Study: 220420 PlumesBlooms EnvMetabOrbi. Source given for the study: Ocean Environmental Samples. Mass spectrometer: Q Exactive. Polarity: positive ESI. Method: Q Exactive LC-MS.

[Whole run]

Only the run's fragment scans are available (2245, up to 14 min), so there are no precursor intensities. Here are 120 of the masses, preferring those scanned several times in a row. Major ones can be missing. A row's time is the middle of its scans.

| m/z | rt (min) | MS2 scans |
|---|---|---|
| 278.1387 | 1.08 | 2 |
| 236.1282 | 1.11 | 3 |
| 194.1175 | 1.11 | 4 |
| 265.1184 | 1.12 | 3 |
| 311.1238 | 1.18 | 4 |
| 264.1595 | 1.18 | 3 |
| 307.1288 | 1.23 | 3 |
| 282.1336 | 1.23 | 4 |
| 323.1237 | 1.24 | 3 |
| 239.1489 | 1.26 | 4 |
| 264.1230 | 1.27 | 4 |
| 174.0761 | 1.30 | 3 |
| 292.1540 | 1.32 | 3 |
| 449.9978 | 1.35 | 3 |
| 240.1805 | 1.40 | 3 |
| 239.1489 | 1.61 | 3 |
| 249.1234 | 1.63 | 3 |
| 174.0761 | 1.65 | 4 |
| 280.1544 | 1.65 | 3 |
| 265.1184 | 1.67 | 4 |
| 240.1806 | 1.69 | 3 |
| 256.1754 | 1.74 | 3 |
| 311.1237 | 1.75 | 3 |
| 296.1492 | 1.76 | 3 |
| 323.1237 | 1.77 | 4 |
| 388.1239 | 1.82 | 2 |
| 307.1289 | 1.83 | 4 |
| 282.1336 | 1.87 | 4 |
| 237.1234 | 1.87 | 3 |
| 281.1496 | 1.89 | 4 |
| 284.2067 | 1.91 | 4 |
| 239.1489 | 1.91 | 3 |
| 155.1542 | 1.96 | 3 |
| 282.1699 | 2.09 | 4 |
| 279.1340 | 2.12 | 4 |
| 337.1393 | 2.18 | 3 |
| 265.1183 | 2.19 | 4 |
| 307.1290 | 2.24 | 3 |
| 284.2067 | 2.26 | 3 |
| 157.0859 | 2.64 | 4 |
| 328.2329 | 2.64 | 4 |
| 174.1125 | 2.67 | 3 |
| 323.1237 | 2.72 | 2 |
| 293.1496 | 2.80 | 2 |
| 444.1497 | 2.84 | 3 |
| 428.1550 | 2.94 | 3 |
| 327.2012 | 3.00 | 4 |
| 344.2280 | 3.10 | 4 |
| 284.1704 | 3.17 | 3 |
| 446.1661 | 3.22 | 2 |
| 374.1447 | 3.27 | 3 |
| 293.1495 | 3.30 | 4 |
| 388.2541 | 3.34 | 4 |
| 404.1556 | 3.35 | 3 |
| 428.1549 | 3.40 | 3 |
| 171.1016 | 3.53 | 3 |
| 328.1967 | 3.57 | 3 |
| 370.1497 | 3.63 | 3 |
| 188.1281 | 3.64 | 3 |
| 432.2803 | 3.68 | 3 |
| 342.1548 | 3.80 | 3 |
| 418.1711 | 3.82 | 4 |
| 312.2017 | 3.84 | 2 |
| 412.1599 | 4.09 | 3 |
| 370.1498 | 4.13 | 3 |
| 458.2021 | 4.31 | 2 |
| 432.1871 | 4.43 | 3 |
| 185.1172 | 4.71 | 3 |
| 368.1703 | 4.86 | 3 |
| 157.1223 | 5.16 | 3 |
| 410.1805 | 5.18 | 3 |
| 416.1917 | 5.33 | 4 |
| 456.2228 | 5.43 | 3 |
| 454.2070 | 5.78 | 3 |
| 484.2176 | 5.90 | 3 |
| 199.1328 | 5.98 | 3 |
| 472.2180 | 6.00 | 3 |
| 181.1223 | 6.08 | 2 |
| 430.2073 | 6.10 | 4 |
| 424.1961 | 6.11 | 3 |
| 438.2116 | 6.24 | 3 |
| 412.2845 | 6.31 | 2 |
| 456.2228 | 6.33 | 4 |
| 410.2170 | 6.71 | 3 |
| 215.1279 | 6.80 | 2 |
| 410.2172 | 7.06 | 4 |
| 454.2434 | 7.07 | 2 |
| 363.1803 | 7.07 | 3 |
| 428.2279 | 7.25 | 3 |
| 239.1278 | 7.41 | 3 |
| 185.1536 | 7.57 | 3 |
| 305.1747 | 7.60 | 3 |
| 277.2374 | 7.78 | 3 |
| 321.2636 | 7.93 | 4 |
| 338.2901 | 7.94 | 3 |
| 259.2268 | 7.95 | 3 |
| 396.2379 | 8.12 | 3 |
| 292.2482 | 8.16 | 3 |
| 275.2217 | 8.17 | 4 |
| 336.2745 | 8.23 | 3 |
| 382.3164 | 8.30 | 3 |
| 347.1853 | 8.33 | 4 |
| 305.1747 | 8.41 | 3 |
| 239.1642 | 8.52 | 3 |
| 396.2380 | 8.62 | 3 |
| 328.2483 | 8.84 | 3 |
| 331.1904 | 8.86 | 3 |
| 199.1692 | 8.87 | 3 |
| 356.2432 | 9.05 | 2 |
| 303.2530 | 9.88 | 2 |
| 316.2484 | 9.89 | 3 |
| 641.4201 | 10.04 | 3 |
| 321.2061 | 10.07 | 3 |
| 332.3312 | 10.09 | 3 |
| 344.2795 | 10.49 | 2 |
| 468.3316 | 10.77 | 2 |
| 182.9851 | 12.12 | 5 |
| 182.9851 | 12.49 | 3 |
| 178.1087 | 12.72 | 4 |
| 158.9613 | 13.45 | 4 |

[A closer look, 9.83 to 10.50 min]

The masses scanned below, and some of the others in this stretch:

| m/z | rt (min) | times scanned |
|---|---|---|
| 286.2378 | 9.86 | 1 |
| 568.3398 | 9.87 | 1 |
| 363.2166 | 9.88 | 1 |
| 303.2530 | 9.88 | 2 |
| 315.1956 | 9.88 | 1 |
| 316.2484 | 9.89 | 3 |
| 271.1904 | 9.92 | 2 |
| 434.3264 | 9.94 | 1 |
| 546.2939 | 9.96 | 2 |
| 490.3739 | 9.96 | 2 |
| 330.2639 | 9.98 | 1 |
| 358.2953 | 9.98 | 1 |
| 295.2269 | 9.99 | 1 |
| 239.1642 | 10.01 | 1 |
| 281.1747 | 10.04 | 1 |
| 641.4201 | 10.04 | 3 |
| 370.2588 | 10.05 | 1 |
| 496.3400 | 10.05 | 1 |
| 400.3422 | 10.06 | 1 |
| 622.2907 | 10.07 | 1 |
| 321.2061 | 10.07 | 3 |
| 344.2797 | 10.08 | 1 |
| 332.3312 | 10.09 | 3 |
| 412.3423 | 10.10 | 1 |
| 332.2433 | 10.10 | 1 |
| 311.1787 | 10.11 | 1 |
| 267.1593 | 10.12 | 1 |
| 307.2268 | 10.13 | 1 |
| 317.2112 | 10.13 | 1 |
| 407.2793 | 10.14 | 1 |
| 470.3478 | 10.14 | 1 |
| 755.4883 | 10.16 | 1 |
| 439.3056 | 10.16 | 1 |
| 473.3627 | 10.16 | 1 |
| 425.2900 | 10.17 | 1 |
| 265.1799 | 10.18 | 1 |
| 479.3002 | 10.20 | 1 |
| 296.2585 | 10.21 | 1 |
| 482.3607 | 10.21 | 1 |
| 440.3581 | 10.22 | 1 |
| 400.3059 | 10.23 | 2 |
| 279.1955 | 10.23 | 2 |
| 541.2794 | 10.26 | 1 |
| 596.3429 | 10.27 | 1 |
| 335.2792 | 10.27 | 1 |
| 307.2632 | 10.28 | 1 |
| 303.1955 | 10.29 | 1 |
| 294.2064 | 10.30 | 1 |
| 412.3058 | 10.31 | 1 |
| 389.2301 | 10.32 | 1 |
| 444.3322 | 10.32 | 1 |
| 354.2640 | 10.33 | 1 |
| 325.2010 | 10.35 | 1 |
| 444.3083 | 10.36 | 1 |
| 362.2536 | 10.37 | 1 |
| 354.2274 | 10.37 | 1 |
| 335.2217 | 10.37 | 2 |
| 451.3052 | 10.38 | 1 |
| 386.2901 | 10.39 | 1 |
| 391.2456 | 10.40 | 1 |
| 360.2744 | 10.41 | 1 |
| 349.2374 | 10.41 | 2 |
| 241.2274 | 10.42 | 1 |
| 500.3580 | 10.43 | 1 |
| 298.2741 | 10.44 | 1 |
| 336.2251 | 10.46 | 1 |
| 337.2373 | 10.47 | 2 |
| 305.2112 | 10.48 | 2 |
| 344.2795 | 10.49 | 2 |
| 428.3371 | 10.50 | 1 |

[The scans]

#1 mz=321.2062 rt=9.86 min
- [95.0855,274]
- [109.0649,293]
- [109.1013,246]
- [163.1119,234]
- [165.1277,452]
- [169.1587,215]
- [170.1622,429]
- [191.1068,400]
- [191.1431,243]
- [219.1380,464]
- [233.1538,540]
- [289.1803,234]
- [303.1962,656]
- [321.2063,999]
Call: Ion formula C19H29O4+; adduct and structure open.
Fragment ions: 321.2063 C19H29O4+ precursor; 303.1962 C19H27O3+ (H2O lost); 289.1803 C18H25O3+ (CH4O lost); 233.1538 C15H21O2+ (C4H8O2 lost); 219.1380 C14H19O2+; 191.1431 C13H19O+; 191.1068 C12H15O2+; 169.1587 C11H21O+; 165.1277 C11H17O+; 163.1119 C11H15O+; 109.1013 C8H13+; 109.0649 C7H9O+; 95.0855 C7H11+

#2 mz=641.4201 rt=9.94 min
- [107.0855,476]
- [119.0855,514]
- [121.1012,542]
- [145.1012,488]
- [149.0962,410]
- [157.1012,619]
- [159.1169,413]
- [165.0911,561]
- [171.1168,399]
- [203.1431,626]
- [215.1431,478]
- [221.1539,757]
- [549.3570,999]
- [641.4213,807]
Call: Ion formula C42H57O5+; adduct and structure open. Likely class: Prenol lipids.
Fragment ions: 641.4213 C42H57O5+ precursor; 549.3570 C35H49O5+ (C7H8 lost); 221.1539 C14H21O2+; 215.1431 C15H19O+; 203.1431 C14H19O+; 171.1168 C13H15+; 165.0911 C10H13O2+; 159.1169 C12H15+; 157.1012 C12H13+; 149.0962 C10H13O+; 145.1012 C11H13+; 121.1012 C9H13+; 119.0855 C9H11+; 107.0855 C8H11+
Ranked candidates for C42H58O6 [M+H-H2O]+: 23% Fucoxanthin, CC(=O)OC1CC(C)(C)C(=C=CC(C)=CC=CC(C)=CC=CC=C(C)C=CC=C(C)C(=O)CC23OC2(C)CC(O)CC3(C)C)C(C)(O)C1; 77% something else

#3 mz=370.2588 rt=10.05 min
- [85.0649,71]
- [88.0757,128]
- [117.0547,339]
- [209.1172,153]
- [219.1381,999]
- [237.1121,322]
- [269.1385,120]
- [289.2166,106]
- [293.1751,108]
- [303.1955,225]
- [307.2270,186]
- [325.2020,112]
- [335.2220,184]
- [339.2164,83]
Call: Ion C20H36NO5+, likely [M+NH4]+ of C20H32O5; structure open.
Fragment ions: 339.2164 C19H31O5+ (CH5N lost); 335.2220 C20H31O4+ (H2O + NH3 lost); 325.2020 C18H29O5+ (C2H7N lost); 307.2270 C19H31O3+ (CH5NO2 lost); 303.1955 C19H27O3+; 293.1751 C17H25O4+; 289.2166 C19H29O2+; 269.1385 C14H21O5+; 209.1172 C12H17O3+; 117.0547 C5H9O3+; 85.0649 C5H9O+

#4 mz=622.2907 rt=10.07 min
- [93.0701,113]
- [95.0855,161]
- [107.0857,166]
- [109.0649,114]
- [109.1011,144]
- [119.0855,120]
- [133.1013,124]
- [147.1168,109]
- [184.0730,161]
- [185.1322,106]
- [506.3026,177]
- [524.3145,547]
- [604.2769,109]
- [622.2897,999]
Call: Formula candidates: C33H46NNaO7P+ 0.16. Neutral losses: H3PO4 to 524.3145. Fragments with one fitting formula: 147.1168 C11H15+, 119.0855 C9H11+, 109.1011 C8H13+, 109.0649 C7H9O+, 107.0857 C8H11+, 95.0855 C7H11+, 93.0701 C7H9+.

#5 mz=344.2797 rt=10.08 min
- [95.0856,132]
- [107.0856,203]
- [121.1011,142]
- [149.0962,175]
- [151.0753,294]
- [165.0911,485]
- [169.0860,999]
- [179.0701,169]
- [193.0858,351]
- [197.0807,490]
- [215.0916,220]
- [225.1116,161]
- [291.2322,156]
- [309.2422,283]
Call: Ion C19H38NO4+, likely [M+NH4]+ of C19H34O4; structure open.
Fragment ions: 309.2422 C19H33O3+ (H2O + NH3 lost); 291.2322 C19H31O2+ (2 H2O + NH3 lost); 169.0860 C9H13O3+; 165.0911 C10H13O2+; 151.0753 C9H11O2+; 149.0962 C10H13O+; 121.1011 C9H13+; 107.0856 C8H11+; 95.0856 C7H11+

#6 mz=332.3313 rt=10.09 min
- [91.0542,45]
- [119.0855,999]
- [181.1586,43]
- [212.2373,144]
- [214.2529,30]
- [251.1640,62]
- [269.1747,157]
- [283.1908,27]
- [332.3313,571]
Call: Ion formula C23H42N+; adduct and structure open.
Fragment ions: 332.3313 C23H42N+ precursor; 212.2373 C14H30N+; 119.0855 C9H11+; 91.0542 C7H7+

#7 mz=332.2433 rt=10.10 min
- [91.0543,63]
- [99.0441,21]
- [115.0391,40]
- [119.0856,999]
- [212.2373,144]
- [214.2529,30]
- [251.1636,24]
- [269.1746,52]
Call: Ion formula C17H34NO5+; adduct and structure open. This scan alone may not settle the call.
Fragment ions: 269.1746 C15H25O4+; 212.2373 C14H30N+; 119.0856 C9H11+; 91.0543 C7H7+

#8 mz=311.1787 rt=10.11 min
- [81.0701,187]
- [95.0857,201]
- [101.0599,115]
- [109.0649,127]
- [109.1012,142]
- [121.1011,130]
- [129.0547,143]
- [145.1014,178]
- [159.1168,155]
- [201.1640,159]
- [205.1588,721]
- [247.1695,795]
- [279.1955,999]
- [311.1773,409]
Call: Ion C16H27N2O2S+, likely [M+H]+ of C16H26N2O2S; structure open. Likely class: Benzene and substituted derivatives. This scan alone may not settle the call.
Fragment ions: 311.1773 C16H27N2O2S+ precursor; 247.1695 C16H23O2+ (H4N2S lost); 205.1588 C14H21O+; 201.1640 C15H21+; 159.1168 C12H15+; 145.1014 C11H13+; 121.1011 C9H13+; 109.1012 C8H13+; 109.0649 C7H9O+; 101.0599 C5H9O2+; 95.0857 C7H11+; 81.0701 C6H9+
Ranked candidates for C16H26N2O2S [M+H]+: 33% N,N-dibutyl-N'-(4-methylphenyl)sulfonylmethanimidamide, CCCCN(C=NS(=O)(=O)c1ccc(C)cc1)CCCC; 67% something else

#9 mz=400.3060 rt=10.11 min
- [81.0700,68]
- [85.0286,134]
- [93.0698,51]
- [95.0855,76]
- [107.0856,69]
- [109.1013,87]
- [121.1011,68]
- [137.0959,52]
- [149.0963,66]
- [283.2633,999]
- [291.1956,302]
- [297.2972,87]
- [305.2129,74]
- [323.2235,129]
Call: Best ion formula, uncertain: C22H42NO5+. This scan alone may not settle the call.
Fragment ions: 283.2633 C18H35O2+; 149.0963 C10H13O+; 137.0959 C9H13O+; 121.1011 C9H13+; 109.1013 C8H13+; 107.0856 C8H11+; 95.0855 C7H11+; 93.0698 C7H9+; 85.0286 C4H5O2+; 81.0700 C6H9+

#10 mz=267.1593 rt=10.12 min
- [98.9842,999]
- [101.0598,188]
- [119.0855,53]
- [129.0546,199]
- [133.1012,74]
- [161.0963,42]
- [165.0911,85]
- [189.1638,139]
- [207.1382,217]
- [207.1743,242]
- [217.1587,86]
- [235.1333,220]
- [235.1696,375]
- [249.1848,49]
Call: Ion C15H23O4+, likely [M+H]+ of C15H22O4; structure open.

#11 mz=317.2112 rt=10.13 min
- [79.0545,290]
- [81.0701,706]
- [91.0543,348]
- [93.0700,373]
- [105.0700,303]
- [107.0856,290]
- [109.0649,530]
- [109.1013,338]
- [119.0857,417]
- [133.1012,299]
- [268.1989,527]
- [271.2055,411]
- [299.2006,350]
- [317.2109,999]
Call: Ion C20H29O3+, likely [M+H]+ of C20H28O3; structure open.
Fragment ions: 317.2109 C20H29O3+ precursor; 299.2006 C20H27O2+ (H2O lost); 271.2055 C19H27O+ (CH2O2 lost); 119.0857 C9H11+; 109.1013 C8H13+; 109.0649 C7H9O+; 107.0856 C8H11+; 105.0700 C8H9+; 93.0700 C7H9+; 91.0543 C7H7+; 81.0701 C6H9+; 79.0545 C6H7+
Ranked candidates for C20H28O3 [M+H]+: 13% hydroxyretinoate, CC(C=CC1=C(C)C(O)CCC1(C)C)=CC=CC(C)=CC(=O)O; 4% Gestronol, CC(=O)C1(O)CCC2C3CCC4=CC(=O)CCC4C3CCC21C; 83% something else

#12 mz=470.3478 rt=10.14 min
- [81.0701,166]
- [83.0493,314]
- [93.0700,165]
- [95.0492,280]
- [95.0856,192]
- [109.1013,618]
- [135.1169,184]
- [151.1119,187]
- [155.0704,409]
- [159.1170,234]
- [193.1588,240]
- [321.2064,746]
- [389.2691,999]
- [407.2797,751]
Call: Best ion formula, uncertain: C26H48NO6+.
Fragment ions: 407.2797 C24H39O5+; 389.2691 C24H37O4+; 193.1588 C13H21O+; 159.1170 C12H15+; 155.0704 C8H11O3+; 151.1119 C10H15O+; 135.1169 C10H15+; 109.1013 C8H13+; 95.0856 C7H11+; 95.0492 C6H7O+; 93.0700 C7H9+; 83.0493 C5H7O+; 81.0701 C6H9+

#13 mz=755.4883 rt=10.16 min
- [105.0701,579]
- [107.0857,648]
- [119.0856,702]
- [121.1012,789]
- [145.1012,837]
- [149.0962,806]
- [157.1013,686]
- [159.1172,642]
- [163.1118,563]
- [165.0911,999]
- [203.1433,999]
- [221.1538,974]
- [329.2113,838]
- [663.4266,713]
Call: Formula candidates: C48H67O7+ 0.73. The first would be C48H66O7 as [M+H]+. If C48H67O7+: assigned ions: 663.4266 C41H59O7+, 329.2113 C21H29O3+, 221.1538 C14H21O2+, 203.1433 C14H19O+, 165.0911 C10H13O2+, 163.1118 C11H15O+, 159.1172 C12H15+, 157.1013 C12H13+, 149.0962 C10H13O+, 145.1012 C11H13+, 121.1012 C9H13+, 119.0856 C9H11+, 107.0857 C8H11+, 105.0701 C8H9+.

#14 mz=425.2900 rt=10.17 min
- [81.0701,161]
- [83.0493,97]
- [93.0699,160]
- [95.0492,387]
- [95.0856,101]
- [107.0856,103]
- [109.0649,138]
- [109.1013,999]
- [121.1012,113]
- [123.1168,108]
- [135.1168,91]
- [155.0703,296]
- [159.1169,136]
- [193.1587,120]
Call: Ion C24H41O6+, likely [M+H]+ of C24H40O6; structure open.
Fragment ions: 193.1587 C13H21O+; 159.1169 C12H15+; 155.0703 C8H11O3+; 135.1168 C10H15+; 123.1168 C9H15+; 121.1012 C9H13+; 109.1013 C8H13+; 109.0649 C7H9O+; 107.0856 C8H11+; 95.0856 C7H11+; 95.0492 C6H7O+; 93.0699 C7H9+; 83.0493 C5H7O+; 81.0701 C6H9+

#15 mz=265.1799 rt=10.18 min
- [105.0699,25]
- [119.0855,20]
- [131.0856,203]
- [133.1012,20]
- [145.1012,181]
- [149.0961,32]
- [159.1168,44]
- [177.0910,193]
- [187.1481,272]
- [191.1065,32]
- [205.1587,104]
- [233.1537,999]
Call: Ion C16H25O3+, likely [M+H]+ of C16H24O3; structure open.
Fragment ions: 233.1537 C15H21O2+ (CH4O lost); 205.1587 C14H21O+ (C2H4O2 lost); 187.1481 C14H19+ (C2H6O3 lost); 177.0910 C11H13O2+ (C5H12O lost); 159.1168 C12H15+; 145.1012 C11H13+; 131.0856 C10H11+

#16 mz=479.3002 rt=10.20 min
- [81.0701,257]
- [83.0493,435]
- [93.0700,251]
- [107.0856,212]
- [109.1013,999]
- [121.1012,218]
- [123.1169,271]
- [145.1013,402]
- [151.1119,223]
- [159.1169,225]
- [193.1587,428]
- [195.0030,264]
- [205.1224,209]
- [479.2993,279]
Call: Ion formula C27H43O7+; adduct and structure open.
Fragment ions: 479.2993 C27H43O7+ precursor; 205.1224 C13H17O2+; 193.1587 C13H21O+; 159.1169 C12H15+; 151.1119 C10H15O+; 145.1013 C11H13+; 123.1169 C9H15+; 121.1012 C9H13+; 109.1013 C8H13+; 107.0856 C8H11+; 93.0700 C7H9+; 83.0493 C5H7O+; 81.0701 C6H9+

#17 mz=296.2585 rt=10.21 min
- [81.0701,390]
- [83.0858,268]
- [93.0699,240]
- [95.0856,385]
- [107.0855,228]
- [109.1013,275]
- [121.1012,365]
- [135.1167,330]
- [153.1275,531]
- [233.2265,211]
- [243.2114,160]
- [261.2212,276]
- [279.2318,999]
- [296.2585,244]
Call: Ion formula C18H34NO2+; adduct and structure open.
Fragment ions: 296.2585 C18H34NO2+ precursor; 279.2318 C18H31O2+ (NH3 lost); 261.2212 C18H29O+ (H2O + NH3 lost); 243.2114 C18H27+ (2 H2O + NH3 lost); 233.2265 C17H29+ (CH5NO2 lost); 153.1275 C10H17O+; 135.1167 C10H15+; 121.1012 C9H13+; 109.1013 C8H13+; 107.0855 C8H11+; 95.0856 C7H11+; 93.0699 C7H9+; 83.0858 C6H11+; 81.0701 C6H9+

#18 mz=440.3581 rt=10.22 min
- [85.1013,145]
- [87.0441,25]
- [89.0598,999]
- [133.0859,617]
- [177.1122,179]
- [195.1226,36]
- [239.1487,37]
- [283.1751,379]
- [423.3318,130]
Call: Ion C22H50NO7+, likely [M+NH4]+ of C22H46O7; structure open. Likely class: Organooxygen compounds.
Fragment ions: 423.3318 C22H47O7+ (NH3 lost); 283.1751 C12H27O7+; 177.1122 C8H17O4+; 89.0598 C4H9O2+; 85.1013 C6H13+
Ranked candidates for C22H46O7 [M+NH4]+: 45% CCCCCCCCCCOCCOCCOCCOCCOCCOCCO; 6% CC(C)CCCCCCCOCCOCCOCCOCCOCCOCCO; 49% something else

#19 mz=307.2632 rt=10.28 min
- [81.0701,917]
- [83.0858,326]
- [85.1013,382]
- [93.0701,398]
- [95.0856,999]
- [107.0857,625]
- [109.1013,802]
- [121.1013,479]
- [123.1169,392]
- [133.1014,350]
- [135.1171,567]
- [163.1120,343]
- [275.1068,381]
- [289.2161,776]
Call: Ion C20H35O2+, likely [M+H]+ of C20H34O2; structure open.
Fragment ions: 163.1120 C11H15O+; 135.1171 C10H15+; 123.1169 C9H15+; 121.1013 C9H13+; 109.1013 C8H13+; 107.0857 C8H11+; 95.0856 C7H11+; 93.0701 C7H9+; 85.1013 C6H13+; 83.0858 C6H11+; 81.0701 C6H9+
Ranked candidates for C20H34O2 [M+H]+: 15% Plaunotol, CC(C)=CCCC(C)=CCCC(=CCCC(C)=CCO)CO; 3% Kauran-16,17-diol, CC1(C)CCCC2(C)C1CCC13CC(CCC12)C(O)(CO)C3; 82% something else

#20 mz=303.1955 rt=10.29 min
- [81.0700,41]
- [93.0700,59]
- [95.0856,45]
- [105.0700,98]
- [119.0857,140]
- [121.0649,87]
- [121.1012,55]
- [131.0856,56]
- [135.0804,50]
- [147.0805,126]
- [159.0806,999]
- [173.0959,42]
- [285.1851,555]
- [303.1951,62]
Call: Ion formula C19H27O3+; adduct and structure open.
Fragment ions: 303.1951 C19H27O3+ precursor; 285.1851 C19H25O2+ (H2O lost); 173.0959 C12H13O+; 159.0806 C11H11O+; 147.0805 C10H11O+; 135.0804 C9H11O+; 131.0856 C10H11+; 121.1012 C9H13+; 121.0649 C8H9O+; 119.0857 C9H11+; 105.0700 C8H9+; 95.0856 C7H11+; 93.0700 C7H9+; 81.0700 C6H9+

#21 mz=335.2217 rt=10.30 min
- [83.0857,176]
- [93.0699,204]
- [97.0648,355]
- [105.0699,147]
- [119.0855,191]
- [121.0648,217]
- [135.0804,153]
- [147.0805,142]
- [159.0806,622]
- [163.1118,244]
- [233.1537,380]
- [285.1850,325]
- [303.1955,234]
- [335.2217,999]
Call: Ion formula C20H31O4+; adduct and structure open.
Fragment ions: 335.2217 C20H31O4+ precursor; 303.1955 C19H27O3+ (CH4O lost); 285.1850 C19H25O2+; 233.1537 C15H21O2+; 163.1118 C11H15O+; 159.0806 C11H11O+; 147.0805 C10H11O+; 135.0804 C9H11O+; 121.0648 C8H9O+; 119.0855 C9H11+; 105.0699 C8H9+; 97.0648 C6H9O+; 93.0699 C7H9+; 83.0857 C6H11+

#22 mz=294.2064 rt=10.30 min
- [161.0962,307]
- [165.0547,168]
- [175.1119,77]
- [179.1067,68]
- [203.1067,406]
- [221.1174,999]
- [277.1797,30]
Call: Ion formula C17H28NO3+; adduct and structure open. Likely class: Benzene and substituted derivatives.
Fragment ions: 221.1174 C13H17O3+ (C4H11N lost); 179.1067 C11H15O2+; 175.1119 C12H15O+; 165.0547 C9H9O3+; 161.0962 C11H13O+

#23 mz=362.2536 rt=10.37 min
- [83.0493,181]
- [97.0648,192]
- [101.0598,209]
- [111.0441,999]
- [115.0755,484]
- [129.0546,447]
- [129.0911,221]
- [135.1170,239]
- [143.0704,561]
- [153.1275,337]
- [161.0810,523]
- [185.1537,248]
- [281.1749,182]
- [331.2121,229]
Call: Ion C18H36NO6+, likely [M+NH4]+ of C18H32O6; structure open. Likely class: Fatty Acyls.
Fragment ions: 331.2121 C17H31O6+ (CH5N lost); 281.1749 C16H25O4+; 185.1537 C11H21O2+; 161.0810 C7H13O4+; 153.1275 C10H17O+; 143.0704 C7H11O3+; 135.1170 C10H15+; 129.0911 C7H13O2+; 129.0546 C6H9O3+; 115.0755 C6H11O2+; 111.0441 C6H7O2+; 101.0598 C5H9O2+; 97.0648 C6H9O+; 83.0493 C5H7O+

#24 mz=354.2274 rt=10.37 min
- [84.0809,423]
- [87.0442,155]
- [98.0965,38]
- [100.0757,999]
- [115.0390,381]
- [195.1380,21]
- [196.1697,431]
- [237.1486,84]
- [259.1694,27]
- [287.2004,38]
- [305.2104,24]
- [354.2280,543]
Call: Best ion formula, uncertain: C19H32NO5+.
Fragment ions: 354.2280 C19H32NO5+ precursor; 237.1486 C14H21O3+; 196.1697 C12H22NO+; 115.0390 C5H7O3+; 100.0757 C5H10NO+; 87.0442 C4H7O2+; 84.0809 C5H10N+

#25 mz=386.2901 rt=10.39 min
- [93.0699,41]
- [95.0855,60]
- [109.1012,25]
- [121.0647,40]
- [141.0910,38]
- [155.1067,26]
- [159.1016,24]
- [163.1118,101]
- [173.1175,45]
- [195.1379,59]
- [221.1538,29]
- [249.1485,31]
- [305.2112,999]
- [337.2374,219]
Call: Ion C21H40NO5+, likely [M+NH4]+ of C21H36O5; structure open.
Fragment ions: 337.2374 C20H33O4+; 305.2112 C19H29O3+; 195.1379 C12H19O2+; 173.1175 C9H17O3+; 163.1118 C11H15O+; 121.0647 C8H9O+; 95.0855 C7H11+; 93.0699 C7H9+

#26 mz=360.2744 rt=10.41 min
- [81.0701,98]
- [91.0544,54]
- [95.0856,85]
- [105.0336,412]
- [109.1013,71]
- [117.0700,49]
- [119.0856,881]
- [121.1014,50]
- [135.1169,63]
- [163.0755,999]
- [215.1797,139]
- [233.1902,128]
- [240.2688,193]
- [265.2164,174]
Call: Ion formula C19H38NO5+; adduct and structure open.
Fragment ions: 265.2164 C17H29O2+; 240.2688 C16H34N+; 233.1902 C16H25O+; 215.1797 C16H23+; 163.0755 C10H11O2+; 135.1169 C10H15+; 121.1014 C9H13+; 119.0856 C9H11+; 117.0700 C9H9+; 109.1013 C8H13+; 105.0336 C7H5O+; 95.0856 C7H11+; 91.0544 C7H7+; 81.0701 C6H9+

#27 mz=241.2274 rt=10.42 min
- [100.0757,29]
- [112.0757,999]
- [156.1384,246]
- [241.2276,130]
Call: Ion formula C14H29N2O+; adduct and structure open.
Fragment ions: 241.2276 C14H29N2O+ precursor; 156.1384 C9H18NO+ (C5H11N lost); 112.0757 C6H10NO+
Ranked candidates for C14H28N2O [M+H]+: 30% N,N-dibutylpiperidine-1-carboxamide, CCCCN(CCCC)C(=O)N1CCCCC1; 70% something else

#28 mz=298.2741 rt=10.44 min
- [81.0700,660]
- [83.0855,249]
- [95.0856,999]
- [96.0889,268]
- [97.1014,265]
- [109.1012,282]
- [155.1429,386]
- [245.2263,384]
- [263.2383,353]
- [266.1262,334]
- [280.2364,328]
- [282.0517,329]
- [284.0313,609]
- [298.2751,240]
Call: Ion formula C18H36NO2+; adduct and structure open. Likely class: Fatty Acyls.
Fragment ions: 298.2751 C18H36NO2+ precursor; 245.2263 C18H29+ (2 H2O + NH3 lost); 155.1429 C10H19O+; 109.1012 C8H13+; 97.1014 C7H13+; 95.0856 C7H11+; 83.0855 C6H11+; 81.0700 C6H9+
Ranked candidates for C18H35NO2 [M+H]+: 17% CCCCCCCCCC(=O)CCCCCCCC(N)=O (in silico); 4% 8-(3-octyloxiran-2-yl)octanamide, CCCCCCCCC1OC1CCCCCCCC(N)=O; 79% something else

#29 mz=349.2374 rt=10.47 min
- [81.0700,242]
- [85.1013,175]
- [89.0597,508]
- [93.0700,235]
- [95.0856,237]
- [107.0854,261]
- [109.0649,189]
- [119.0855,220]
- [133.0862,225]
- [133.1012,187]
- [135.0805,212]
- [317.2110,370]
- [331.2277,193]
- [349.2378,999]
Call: Ion C21H33O4+, likely [M+H]+ of C21H32O4; structure open.
Fragment ions: 349.2378 C21H33O4+ precursor; 331.2277 C21H31O3+ (H2O lost); 317.2110 C20H29O3+ (CH4O lost); 135.0805 C9H11O+; 119.0855 C9H11+; 109.0649 C7H9O+; 107.0854 C8H11+; 95.0856 C7H11+; 93.0700 C7H9+; 85.1013 C6H13+; 81.0700 C6H9+

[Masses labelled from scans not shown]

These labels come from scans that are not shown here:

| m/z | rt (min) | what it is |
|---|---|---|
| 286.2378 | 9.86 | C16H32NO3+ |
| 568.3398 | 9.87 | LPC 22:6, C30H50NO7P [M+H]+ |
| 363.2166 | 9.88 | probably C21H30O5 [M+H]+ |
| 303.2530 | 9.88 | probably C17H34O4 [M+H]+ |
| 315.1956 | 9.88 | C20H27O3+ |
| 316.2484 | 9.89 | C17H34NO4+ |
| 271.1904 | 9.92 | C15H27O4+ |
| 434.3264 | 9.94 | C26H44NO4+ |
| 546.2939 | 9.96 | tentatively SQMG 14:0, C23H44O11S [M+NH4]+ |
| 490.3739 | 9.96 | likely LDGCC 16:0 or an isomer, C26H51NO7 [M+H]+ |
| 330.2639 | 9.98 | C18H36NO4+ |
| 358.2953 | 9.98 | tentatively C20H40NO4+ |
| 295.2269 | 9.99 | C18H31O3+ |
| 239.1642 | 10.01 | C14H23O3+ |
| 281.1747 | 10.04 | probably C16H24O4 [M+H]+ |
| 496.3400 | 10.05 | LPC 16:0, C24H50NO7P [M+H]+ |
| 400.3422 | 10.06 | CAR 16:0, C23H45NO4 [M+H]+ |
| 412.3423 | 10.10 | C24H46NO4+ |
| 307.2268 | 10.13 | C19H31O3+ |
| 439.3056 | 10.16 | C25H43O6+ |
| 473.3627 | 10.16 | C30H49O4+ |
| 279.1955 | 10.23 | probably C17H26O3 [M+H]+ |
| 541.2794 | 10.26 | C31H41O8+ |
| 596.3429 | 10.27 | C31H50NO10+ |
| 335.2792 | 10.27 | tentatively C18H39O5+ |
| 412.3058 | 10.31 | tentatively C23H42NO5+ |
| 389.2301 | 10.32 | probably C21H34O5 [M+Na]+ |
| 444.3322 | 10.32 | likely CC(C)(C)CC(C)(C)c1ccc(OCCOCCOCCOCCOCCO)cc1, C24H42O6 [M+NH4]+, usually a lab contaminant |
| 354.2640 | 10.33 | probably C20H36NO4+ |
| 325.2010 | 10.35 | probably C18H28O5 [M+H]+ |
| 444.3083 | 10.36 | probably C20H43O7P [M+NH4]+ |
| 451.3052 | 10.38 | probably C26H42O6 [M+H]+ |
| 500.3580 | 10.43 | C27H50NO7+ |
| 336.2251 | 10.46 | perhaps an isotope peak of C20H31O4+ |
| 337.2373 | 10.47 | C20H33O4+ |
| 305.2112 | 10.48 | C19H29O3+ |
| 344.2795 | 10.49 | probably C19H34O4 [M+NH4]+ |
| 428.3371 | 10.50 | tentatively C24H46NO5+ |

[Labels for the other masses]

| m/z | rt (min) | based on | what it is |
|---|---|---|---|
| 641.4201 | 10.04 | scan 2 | C42H57O5+ |
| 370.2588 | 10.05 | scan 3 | probably C20H32O5 [M+NH4]+ |
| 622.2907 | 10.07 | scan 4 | unlabelled |
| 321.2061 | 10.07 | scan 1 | C19H29O4+ |
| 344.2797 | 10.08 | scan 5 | probably C19H34O4 [M+NH4]+ |
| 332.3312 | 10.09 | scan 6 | C23H42N+ |
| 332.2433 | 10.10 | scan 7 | probably C17H34NO5+ |
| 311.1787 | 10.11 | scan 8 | probably C16H26N2O2S [M+H]+ |
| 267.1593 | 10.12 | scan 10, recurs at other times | probably C15H22O4 [M+H]+ (perhaps background, or a peak's tail) |
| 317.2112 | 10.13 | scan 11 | probably C20H28O3 [M+H]+ |
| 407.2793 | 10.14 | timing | probably [M+H-H2O]+ of the molecule that gives 425.2900 (C24H40O6) |
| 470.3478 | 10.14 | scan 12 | tentatively C26H48NO6+ |
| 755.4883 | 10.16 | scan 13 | unlabelled |
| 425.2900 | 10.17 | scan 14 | probably C24H40O6 [M+H]+ |
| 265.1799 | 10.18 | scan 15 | probably C16H24O3 [M+H]+ |
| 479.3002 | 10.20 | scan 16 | C27H43O7+ |
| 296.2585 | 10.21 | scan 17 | C18H34NO2+ |
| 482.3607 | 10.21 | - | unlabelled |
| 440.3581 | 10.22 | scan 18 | probably C22H46O7 [M+NH4]+ |
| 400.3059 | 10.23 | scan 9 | tentatively C22H42NO5+ |
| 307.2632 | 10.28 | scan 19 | probably C20H34O2 [M+H]+ |
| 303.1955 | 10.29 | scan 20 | C19H27O3+ |
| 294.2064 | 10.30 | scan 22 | C17H28NO3+ |
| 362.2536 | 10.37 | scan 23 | probably C18H32O6 [M+NH4]+ |
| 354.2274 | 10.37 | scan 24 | tentatively C19H32NO5+ |
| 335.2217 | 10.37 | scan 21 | C20H31O4+ |
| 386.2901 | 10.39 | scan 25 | probably C21H36O5 [M+NH4]+ |
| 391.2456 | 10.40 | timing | probably [M+Na]+ of the molecule that gives 386.2901 (C21H36O5) |
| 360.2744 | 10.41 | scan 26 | C19H38NO5+ |
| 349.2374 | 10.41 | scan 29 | probably C21H32O4 [M+H]+ |
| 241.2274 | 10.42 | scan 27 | C14H29N2O+ |
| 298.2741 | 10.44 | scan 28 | C18H36NO2+ |

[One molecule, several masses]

- At 10.17 min, 2 masses probably come from one molecule, C24H40O6: 425.2900 [M+H]+ and 407.2793 [M+H-H2O]+.
- At 10.39 min, 2 masses probably come from one molecule, C21H36O5: 386.2901 [M+NH4]+ and 391.2456 [M+Na]+.